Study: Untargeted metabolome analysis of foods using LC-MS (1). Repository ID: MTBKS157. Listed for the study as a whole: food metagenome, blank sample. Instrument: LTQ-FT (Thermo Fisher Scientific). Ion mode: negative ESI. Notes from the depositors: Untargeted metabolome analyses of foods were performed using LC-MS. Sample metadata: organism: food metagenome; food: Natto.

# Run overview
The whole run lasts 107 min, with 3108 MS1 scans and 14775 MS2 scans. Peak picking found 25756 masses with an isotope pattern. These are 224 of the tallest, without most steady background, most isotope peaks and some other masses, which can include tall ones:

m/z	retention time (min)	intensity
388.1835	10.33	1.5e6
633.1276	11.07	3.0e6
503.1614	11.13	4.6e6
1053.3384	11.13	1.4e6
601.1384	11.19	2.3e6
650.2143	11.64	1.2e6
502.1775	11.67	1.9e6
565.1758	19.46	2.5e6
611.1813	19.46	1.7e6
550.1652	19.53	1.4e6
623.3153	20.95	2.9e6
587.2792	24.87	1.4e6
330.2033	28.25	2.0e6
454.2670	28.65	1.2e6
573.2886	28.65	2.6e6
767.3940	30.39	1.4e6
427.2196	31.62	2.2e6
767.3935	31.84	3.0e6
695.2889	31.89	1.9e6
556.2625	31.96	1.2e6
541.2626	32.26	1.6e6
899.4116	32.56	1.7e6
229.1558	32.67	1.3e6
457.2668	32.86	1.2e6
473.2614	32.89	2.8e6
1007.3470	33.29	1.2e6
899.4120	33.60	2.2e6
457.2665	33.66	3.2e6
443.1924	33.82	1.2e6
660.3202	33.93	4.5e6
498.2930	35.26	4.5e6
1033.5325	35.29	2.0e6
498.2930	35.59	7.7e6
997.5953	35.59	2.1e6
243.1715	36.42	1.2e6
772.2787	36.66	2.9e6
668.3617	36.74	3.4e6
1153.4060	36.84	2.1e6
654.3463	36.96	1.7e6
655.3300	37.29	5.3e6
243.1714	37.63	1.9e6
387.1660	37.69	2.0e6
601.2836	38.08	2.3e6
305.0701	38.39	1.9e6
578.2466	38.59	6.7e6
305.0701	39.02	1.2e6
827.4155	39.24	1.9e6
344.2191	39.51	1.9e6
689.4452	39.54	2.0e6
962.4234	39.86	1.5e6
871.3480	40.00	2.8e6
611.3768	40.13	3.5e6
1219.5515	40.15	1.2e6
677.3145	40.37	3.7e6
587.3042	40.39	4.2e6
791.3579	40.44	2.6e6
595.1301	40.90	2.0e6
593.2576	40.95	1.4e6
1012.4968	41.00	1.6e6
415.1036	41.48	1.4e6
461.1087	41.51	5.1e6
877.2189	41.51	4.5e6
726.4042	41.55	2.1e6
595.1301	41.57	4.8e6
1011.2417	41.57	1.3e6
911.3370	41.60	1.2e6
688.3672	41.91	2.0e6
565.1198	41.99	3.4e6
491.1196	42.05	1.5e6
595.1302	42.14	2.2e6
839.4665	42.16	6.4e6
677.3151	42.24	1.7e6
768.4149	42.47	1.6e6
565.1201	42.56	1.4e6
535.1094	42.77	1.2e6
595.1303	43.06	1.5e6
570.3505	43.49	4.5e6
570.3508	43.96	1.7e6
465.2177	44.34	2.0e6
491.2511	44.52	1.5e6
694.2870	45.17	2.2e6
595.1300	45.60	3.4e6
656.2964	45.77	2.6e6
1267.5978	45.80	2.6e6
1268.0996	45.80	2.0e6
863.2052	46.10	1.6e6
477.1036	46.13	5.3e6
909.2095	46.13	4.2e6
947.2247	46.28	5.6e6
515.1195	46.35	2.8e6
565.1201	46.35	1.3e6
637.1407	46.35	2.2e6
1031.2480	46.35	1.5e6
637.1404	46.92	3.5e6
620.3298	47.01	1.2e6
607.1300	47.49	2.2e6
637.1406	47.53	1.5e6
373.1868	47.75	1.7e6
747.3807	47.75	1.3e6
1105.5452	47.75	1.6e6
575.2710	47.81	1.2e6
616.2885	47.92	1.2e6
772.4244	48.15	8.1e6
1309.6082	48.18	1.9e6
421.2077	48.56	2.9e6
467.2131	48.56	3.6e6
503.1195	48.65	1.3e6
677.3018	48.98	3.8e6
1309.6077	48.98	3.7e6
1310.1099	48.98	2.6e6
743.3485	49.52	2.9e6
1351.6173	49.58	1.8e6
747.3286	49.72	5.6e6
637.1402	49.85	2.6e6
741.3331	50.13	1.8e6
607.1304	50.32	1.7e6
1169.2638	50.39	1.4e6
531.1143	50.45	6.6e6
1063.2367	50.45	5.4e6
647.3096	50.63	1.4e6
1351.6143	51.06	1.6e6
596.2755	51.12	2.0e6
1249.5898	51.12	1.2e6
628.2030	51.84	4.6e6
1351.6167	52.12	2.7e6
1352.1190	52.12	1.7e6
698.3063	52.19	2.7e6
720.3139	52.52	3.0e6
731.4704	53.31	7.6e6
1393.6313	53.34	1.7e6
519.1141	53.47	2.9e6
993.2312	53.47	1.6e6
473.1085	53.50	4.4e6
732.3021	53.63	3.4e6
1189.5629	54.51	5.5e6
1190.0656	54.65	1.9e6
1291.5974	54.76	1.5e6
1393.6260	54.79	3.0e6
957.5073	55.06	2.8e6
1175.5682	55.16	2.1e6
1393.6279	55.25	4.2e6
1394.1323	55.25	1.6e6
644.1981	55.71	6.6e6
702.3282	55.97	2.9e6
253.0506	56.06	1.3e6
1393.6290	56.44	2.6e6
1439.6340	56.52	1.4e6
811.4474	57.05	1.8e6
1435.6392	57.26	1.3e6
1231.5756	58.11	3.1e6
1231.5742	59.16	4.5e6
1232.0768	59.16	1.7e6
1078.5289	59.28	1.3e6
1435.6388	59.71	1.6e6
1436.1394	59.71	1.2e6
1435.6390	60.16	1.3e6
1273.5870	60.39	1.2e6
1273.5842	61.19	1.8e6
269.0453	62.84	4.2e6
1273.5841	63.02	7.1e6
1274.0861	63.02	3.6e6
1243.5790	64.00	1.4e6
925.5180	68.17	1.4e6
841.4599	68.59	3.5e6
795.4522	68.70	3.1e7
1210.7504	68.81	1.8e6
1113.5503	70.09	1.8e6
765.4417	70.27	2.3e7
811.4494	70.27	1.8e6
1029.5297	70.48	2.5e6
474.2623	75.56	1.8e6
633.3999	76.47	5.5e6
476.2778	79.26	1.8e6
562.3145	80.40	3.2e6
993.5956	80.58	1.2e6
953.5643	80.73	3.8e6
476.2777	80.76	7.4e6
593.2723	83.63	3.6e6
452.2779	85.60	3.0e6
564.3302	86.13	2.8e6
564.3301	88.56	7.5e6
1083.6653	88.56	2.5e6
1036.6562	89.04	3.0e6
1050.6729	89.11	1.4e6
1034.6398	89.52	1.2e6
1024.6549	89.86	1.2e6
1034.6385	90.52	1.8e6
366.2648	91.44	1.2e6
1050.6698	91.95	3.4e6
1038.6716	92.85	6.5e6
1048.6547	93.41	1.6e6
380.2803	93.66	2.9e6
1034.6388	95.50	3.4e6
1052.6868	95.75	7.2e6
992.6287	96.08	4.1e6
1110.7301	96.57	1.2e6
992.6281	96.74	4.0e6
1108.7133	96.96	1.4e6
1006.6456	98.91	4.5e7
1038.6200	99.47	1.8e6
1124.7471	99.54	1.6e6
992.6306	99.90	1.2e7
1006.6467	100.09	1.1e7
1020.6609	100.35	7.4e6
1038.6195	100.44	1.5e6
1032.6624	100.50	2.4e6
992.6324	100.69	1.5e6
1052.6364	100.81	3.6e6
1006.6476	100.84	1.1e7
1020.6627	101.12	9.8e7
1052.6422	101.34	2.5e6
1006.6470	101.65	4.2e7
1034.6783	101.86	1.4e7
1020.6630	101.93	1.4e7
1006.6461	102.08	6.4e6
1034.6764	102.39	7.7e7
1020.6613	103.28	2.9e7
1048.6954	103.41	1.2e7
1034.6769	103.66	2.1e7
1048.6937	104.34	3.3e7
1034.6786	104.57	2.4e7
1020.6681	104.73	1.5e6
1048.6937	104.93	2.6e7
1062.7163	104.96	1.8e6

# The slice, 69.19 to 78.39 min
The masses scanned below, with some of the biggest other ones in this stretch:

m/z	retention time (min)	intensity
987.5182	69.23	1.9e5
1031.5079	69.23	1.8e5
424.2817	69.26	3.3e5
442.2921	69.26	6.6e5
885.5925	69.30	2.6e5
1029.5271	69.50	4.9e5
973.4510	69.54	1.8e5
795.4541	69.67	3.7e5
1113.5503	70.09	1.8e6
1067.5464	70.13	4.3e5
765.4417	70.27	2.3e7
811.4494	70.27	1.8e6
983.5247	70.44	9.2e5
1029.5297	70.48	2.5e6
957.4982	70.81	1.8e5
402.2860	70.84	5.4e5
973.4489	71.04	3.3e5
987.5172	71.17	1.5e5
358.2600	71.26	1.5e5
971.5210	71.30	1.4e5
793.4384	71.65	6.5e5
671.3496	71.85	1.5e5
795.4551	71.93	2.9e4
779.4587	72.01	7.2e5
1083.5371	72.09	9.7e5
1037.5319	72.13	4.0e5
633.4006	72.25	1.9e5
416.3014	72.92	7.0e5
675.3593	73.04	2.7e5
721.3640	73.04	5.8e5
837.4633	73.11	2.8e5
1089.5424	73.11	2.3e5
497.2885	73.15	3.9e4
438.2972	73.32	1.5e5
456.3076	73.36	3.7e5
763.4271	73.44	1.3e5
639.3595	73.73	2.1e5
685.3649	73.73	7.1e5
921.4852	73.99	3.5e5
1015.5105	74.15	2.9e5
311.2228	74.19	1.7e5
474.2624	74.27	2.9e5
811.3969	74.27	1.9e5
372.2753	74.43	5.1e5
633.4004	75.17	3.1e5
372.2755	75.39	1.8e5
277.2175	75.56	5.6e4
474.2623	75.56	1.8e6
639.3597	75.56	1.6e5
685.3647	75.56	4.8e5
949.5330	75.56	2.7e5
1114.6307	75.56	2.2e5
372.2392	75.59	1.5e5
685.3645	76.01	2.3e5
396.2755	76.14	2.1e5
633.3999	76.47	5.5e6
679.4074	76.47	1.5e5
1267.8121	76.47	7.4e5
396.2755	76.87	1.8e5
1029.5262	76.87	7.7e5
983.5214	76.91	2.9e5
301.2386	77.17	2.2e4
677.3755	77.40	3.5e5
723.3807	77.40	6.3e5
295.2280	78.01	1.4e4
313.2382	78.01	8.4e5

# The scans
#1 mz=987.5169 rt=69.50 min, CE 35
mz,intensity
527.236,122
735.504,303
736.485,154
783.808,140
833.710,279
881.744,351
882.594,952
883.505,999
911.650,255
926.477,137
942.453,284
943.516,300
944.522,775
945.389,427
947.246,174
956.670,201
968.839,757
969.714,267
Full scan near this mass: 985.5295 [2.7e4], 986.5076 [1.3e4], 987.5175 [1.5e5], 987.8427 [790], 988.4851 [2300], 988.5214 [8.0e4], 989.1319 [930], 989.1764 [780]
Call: Ion formula probably C49H79O20-. Much of the strong signal is not assigned to this ion.

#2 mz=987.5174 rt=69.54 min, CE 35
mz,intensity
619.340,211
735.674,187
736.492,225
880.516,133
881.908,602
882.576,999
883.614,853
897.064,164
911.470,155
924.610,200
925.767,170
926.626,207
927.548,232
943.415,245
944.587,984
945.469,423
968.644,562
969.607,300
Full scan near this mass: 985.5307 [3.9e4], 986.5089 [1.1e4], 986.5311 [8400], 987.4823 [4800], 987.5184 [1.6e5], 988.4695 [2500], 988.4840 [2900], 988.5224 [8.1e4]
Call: Ion formula probably C49H79O20-. This scan alone may not settle the call. Much of the strong signal is not assigned to this ion.

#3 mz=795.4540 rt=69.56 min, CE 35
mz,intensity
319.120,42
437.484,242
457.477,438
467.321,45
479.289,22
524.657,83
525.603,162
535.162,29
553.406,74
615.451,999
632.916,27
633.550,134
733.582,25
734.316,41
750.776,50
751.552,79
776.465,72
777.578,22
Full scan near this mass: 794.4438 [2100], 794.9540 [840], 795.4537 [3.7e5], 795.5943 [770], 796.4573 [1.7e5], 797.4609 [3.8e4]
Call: Ion formula probably C42H67O14-.
Peak assignments: 615.451 = C34H63O9-; 457.477 = C33H61-; 319.120 = C17H19O6-

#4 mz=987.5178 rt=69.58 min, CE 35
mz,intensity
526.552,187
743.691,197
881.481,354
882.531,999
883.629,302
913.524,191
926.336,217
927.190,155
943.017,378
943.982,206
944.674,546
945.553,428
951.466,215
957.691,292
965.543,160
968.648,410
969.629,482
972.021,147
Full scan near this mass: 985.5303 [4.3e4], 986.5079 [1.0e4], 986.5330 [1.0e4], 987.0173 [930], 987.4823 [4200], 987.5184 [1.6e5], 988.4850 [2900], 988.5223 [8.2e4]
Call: Ion formula probably C49H79O20-. This scan alone may not settle the call. Much of the strong signal is not assigned to this ion.

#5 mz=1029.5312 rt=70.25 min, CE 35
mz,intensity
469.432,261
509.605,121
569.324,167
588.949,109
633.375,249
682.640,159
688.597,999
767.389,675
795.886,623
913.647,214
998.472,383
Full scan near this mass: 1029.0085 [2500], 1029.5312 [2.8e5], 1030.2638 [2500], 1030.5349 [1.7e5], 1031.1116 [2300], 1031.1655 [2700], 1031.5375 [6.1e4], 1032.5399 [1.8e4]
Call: Ion formula probably C49H69N14O11-. Much of the strong signal is not assigned to this ion.

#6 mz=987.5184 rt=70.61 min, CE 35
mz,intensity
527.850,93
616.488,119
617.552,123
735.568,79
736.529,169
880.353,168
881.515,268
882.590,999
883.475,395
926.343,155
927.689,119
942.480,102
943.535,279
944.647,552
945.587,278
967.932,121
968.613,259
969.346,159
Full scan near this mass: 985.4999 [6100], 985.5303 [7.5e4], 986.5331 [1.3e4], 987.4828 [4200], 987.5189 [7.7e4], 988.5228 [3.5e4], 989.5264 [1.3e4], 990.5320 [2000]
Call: Ion formula probably C49H79O20-. Much of the strong signal is not assigned to this ion.

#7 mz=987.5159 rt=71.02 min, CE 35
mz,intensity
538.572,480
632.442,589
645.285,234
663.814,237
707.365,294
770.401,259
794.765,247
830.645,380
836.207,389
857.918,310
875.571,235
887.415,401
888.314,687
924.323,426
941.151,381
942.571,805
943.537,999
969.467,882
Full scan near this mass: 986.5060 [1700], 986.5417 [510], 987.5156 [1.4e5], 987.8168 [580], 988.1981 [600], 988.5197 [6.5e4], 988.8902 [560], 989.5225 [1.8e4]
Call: Ion formula probably C49H79O20-. Much of the strong signal is not assigned to this ion.

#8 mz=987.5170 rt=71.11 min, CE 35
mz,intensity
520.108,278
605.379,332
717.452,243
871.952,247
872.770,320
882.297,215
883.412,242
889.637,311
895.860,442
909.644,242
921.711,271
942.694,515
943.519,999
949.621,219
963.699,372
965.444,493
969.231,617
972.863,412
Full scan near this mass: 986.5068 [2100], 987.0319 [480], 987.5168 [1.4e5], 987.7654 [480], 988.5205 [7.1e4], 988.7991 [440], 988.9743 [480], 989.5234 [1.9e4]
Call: Ion formula probably C49H79O20-. Much of the strong signal is not assigned to this ion.

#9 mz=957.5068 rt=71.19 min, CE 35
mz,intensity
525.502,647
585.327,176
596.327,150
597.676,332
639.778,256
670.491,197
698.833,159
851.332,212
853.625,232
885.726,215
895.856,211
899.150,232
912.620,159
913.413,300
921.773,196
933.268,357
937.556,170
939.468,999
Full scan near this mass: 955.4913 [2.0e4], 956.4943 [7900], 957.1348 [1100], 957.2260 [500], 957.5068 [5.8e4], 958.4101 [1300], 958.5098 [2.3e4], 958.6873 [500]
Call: Ion formula probably C48H77O19-. Much of the strong signal is not assigned to this ion.

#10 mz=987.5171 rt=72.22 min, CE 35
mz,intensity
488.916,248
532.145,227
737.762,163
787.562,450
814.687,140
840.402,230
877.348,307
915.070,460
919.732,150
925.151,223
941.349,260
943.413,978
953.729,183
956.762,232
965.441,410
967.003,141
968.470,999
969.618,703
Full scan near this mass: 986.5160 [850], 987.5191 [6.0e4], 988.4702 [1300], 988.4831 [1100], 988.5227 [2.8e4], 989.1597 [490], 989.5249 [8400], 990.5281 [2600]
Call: Ion formula probably C49H79O20-. Much of the strong signal is not assigned to this ion.

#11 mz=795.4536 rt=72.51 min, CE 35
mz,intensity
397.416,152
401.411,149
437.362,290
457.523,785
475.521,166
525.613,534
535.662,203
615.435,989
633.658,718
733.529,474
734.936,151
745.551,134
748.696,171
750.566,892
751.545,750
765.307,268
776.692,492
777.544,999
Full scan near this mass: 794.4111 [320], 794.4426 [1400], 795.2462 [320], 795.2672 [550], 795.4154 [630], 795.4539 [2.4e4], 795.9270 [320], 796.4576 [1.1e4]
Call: Ion formula probably C42H67O14-. Much of the strong signal is not assigned to this ion.

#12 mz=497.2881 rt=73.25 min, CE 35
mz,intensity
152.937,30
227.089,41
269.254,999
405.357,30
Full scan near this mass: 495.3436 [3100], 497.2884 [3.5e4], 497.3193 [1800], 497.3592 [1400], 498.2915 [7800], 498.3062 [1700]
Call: Ion formula probably C23H46O9P-. Much of the strong signal is not assigned to this ion.

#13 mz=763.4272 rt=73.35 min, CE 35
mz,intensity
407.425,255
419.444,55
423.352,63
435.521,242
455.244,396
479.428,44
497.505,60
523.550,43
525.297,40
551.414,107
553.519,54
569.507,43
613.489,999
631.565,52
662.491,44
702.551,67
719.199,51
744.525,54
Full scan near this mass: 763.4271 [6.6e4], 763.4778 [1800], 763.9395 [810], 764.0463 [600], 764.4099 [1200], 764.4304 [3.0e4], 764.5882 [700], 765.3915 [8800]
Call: Ion formula probably C41H63O13-. Much of the strong signal is not assigned to this ion.

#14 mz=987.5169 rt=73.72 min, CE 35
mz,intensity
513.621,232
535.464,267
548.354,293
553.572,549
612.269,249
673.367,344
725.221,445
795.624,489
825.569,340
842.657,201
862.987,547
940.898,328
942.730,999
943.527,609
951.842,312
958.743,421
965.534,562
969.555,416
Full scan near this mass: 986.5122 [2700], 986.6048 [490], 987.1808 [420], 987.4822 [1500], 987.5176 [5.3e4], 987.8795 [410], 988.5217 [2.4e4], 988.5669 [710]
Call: Ion formula probably C49H79O20-. Much of the strong signal is not assigned to this ion.

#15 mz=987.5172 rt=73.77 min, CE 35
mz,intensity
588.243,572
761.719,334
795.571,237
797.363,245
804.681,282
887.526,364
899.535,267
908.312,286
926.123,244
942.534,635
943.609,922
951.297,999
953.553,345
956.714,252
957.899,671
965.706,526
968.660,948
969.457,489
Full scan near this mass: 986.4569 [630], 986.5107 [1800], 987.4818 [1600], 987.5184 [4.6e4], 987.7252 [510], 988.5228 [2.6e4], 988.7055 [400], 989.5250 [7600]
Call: Ion formula probably C49H79O20-. Much of the strong signal is not assigned to this ion.

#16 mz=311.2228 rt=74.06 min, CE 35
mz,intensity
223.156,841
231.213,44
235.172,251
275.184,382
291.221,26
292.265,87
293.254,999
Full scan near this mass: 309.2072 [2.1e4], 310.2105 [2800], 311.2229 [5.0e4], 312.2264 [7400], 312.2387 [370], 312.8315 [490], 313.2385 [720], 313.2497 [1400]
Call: Ion formula probably C18H31O4-. Much of the strong signal is not assigned to this ion.

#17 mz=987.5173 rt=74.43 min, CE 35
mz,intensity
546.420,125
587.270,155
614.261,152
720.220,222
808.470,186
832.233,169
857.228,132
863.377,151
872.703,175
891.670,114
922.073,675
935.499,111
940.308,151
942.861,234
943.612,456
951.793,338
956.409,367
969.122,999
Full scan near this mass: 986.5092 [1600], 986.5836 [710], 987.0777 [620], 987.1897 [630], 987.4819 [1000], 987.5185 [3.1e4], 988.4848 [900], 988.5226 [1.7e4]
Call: Ion formula probably C49H79O20-. Much of the strong signal is not assigned to this ion.

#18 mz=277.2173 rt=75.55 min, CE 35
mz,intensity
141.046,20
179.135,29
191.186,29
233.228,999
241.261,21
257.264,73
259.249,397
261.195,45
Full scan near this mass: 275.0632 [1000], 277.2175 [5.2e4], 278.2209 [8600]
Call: Ion formula probably C18H29O2-.
Peak assignments: 233.228 = C17H29-

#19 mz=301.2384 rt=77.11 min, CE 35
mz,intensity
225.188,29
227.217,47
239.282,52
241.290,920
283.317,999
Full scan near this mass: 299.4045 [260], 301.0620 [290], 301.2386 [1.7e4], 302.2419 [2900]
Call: Ion formula probably C17H33O4-. Much of the strong signal is not assigned to this ion.

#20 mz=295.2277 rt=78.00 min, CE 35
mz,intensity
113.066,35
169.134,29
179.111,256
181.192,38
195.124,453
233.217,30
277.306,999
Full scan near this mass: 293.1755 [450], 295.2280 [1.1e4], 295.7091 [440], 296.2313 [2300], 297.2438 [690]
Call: Ion formula probably C18H31O3-. Another ion of the same compound would help confirm this. Much of the strong signal is not assigned to this ion.

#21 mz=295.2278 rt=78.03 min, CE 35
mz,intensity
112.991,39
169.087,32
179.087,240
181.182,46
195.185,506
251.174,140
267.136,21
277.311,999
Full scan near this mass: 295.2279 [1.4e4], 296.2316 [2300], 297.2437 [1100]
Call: Ion formula probably C18H31O3-. Another ion of the same compound would help confirm this. Much of the strong signal is not assigned to this ion.

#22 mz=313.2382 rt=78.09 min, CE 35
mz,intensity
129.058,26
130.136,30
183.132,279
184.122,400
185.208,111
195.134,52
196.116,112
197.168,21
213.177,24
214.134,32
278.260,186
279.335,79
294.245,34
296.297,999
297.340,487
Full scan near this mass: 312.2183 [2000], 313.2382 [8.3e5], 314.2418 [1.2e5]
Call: Ion formula probably C18H33O4-. This scan alone may not settle the call. Much of the strong signal is not assigned to this ion.

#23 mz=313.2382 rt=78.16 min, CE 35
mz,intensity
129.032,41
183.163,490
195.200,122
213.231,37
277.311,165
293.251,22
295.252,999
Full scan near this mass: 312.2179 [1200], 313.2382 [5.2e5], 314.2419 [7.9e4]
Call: Ion formula probably C18H33O4-. This scan alone may not settle the call. Much of the strong signal is not assigned to this ion.

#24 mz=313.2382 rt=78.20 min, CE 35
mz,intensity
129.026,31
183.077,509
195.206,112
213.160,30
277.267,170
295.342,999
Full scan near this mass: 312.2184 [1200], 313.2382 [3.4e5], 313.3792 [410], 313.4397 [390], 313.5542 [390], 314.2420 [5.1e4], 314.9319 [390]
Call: Ion formula probably C18H33O4-. This scan alone may not settle the call. Much of the strong signal is not assigned to this ion.

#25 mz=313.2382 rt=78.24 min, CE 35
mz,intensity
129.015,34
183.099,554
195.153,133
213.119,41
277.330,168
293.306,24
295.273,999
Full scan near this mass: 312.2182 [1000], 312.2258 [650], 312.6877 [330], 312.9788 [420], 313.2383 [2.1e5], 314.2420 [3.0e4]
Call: Ion formula probably C18H33O4-. This scan alone may not settle the call. Much of the strong signal is not assigned to this ion.

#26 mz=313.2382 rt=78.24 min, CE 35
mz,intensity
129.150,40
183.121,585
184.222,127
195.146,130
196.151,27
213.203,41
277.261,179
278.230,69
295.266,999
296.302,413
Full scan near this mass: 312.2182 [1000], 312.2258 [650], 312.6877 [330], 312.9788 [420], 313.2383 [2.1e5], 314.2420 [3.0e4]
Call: Ion formula probably C18H33O4-. This scan alone may not settle the call. Much of the strong signal is not assigned to this ion.

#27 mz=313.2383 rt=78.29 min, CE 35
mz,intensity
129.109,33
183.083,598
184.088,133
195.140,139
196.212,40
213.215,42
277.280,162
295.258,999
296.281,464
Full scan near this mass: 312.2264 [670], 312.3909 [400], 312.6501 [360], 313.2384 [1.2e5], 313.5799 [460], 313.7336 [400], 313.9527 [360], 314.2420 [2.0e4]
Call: Ion formula probably C18H33O4-. This scan alone may not settle the call. Much of the strong signal is not assigned to this ion.

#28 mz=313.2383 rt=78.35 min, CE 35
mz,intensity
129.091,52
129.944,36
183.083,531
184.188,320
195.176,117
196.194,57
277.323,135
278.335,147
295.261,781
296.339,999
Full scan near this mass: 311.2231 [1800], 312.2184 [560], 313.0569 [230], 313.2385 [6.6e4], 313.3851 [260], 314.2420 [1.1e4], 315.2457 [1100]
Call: Ion formula probably C18H33O4-. This scan alone may not settle the call. Much of the strong signal is not assigned to this ion.

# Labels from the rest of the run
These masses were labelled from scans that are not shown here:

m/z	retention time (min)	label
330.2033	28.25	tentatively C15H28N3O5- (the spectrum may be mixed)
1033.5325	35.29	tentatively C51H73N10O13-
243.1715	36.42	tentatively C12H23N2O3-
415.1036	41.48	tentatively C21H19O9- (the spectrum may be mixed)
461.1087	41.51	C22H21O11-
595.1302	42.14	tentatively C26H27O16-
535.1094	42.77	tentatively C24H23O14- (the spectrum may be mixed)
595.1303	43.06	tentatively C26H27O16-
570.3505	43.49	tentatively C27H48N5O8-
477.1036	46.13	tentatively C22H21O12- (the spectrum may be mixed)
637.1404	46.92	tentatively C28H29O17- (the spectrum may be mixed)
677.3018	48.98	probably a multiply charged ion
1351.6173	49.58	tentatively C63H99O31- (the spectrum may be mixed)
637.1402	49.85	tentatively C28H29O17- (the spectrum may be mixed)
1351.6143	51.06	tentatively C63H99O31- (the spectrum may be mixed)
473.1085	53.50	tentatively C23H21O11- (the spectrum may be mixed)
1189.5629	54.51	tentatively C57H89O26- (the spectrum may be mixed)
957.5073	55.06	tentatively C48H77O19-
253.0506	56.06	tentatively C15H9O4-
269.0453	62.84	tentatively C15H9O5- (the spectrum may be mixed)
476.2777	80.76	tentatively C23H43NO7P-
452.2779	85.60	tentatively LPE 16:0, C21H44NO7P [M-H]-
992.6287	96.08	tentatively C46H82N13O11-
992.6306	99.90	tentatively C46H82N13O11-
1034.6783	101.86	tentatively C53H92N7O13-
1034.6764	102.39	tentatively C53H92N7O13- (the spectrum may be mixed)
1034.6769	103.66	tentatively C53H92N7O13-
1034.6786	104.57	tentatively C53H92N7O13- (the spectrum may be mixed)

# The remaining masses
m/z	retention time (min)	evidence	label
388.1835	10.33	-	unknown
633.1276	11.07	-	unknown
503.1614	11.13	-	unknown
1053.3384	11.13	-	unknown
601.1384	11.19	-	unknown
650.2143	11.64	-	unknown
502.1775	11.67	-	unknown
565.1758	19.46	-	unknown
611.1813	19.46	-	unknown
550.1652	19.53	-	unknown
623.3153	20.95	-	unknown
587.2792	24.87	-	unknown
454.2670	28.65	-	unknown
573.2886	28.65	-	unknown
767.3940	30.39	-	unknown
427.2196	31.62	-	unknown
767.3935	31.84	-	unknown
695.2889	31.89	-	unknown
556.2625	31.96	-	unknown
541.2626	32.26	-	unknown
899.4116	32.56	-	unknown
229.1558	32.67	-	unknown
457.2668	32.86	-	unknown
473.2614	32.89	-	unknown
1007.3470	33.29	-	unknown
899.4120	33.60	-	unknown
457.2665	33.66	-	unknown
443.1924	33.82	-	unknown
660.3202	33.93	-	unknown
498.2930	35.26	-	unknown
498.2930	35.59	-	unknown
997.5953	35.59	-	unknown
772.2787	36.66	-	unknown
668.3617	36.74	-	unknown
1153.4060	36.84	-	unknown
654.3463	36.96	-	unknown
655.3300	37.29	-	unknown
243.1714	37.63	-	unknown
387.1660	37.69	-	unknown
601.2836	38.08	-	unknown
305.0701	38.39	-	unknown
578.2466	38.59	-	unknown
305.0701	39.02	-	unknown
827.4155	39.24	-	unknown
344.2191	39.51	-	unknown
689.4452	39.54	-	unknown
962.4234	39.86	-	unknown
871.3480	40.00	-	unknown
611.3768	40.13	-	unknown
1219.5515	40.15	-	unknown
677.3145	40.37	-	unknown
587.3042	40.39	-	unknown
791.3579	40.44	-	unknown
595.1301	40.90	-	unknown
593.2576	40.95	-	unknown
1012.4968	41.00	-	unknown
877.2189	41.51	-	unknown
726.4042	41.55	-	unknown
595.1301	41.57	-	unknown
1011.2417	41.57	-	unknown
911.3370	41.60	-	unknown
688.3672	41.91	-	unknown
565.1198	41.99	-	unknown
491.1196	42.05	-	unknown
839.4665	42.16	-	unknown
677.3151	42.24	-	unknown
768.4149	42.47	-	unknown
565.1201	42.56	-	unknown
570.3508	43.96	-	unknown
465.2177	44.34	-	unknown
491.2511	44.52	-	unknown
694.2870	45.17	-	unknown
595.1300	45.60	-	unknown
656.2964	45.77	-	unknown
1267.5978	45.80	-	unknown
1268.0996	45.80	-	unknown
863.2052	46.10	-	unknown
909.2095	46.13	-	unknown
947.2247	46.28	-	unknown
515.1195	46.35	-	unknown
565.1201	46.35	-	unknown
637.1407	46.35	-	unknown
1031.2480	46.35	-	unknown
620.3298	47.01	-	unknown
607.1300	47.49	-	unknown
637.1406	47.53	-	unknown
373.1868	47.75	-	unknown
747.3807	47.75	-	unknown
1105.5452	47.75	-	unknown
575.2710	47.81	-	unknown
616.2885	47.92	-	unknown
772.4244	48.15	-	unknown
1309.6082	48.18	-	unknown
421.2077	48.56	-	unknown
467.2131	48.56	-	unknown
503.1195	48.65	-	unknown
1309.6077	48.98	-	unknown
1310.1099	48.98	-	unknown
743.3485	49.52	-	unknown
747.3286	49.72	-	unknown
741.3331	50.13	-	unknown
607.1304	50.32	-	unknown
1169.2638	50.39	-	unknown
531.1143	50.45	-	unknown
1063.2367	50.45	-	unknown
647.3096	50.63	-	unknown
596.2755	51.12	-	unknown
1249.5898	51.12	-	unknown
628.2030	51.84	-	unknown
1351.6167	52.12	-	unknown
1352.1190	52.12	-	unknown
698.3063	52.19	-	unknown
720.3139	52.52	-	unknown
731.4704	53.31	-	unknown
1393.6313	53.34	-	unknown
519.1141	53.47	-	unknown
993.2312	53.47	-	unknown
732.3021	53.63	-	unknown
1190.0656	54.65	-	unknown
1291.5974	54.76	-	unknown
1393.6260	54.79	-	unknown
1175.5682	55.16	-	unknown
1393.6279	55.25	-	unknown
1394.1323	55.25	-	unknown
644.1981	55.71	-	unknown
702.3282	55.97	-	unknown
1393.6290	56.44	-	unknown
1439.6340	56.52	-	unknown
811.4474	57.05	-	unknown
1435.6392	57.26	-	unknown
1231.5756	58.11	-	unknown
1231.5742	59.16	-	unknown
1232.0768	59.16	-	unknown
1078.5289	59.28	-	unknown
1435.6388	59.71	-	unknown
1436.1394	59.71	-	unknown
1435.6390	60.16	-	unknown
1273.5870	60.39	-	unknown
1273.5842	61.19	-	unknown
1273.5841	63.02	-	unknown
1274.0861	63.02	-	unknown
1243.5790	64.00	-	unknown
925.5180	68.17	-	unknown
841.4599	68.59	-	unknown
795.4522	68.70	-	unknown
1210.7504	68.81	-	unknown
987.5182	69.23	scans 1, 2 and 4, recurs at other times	tentatively C49H79O20- (the spectrum may be mixed) (perhaps background, or a peak's tail)
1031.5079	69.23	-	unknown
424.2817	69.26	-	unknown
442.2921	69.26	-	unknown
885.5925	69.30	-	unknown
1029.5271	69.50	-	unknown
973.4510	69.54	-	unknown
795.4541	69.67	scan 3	tentatively C42H67O14-
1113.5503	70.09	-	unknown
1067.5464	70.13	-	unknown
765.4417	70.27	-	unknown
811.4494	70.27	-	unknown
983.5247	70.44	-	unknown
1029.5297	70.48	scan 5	tentatively C49H69N14O11- (the spectrum may be mixed)
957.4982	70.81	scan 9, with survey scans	probably an isotope peak of 955.4903, and not the ion that its scan alone suggests
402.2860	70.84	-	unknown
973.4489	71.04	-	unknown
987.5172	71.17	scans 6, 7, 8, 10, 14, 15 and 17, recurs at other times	tentatively C49H79O20- (the spectrum may be mixed) (perhaps background, or a peak's tail)
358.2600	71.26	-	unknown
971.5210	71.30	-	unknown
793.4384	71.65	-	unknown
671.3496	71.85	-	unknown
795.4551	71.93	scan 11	tentatively C42H67O14- (the spectrum may be mixed)
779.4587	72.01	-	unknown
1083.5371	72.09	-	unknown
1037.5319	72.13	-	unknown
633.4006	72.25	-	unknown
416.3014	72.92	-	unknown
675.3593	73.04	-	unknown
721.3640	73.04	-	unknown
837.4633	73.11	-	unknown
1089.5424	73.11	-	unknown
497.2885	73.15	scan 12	tentatively C23H46O9P- (the spectrum may be mixed)
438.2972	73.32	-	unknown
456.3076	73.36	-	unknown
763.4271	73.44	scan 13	tentatively C41H63O13- (the spectrum may be mixed)
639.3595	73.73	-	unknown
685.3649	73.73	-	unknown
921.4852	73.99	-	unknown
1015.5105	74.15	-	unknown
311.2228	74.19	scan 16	tentatively C18H31O4- (the spectrum may be mixed)
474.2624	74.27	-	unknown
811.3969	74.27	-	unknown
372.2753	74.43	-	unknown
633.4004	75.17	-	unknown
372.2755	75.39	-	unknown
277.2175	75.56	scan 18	tentatively C18H29O2-
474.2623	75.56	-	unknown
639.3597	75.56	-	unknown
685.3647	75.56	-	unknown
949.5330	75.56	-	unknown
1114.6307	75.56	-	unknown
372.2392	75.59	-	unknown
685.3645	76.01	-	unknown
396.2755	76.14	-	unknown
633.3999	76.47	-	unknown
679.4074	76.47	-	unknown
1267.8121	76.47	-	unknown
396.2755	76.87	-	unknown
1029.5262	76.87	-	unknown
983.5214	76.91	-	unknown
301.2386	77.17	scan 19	tentatively C17H33O4- (the spectrum may be mixed)
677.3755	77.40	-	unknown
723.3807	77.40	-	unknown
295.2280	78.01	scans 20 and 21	tentatively C18H31O3- (the spectrum may be mixed)
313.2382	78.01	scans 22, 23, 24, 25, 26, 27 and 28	tentatively C18H33O4- (the spectrum may be mixed)
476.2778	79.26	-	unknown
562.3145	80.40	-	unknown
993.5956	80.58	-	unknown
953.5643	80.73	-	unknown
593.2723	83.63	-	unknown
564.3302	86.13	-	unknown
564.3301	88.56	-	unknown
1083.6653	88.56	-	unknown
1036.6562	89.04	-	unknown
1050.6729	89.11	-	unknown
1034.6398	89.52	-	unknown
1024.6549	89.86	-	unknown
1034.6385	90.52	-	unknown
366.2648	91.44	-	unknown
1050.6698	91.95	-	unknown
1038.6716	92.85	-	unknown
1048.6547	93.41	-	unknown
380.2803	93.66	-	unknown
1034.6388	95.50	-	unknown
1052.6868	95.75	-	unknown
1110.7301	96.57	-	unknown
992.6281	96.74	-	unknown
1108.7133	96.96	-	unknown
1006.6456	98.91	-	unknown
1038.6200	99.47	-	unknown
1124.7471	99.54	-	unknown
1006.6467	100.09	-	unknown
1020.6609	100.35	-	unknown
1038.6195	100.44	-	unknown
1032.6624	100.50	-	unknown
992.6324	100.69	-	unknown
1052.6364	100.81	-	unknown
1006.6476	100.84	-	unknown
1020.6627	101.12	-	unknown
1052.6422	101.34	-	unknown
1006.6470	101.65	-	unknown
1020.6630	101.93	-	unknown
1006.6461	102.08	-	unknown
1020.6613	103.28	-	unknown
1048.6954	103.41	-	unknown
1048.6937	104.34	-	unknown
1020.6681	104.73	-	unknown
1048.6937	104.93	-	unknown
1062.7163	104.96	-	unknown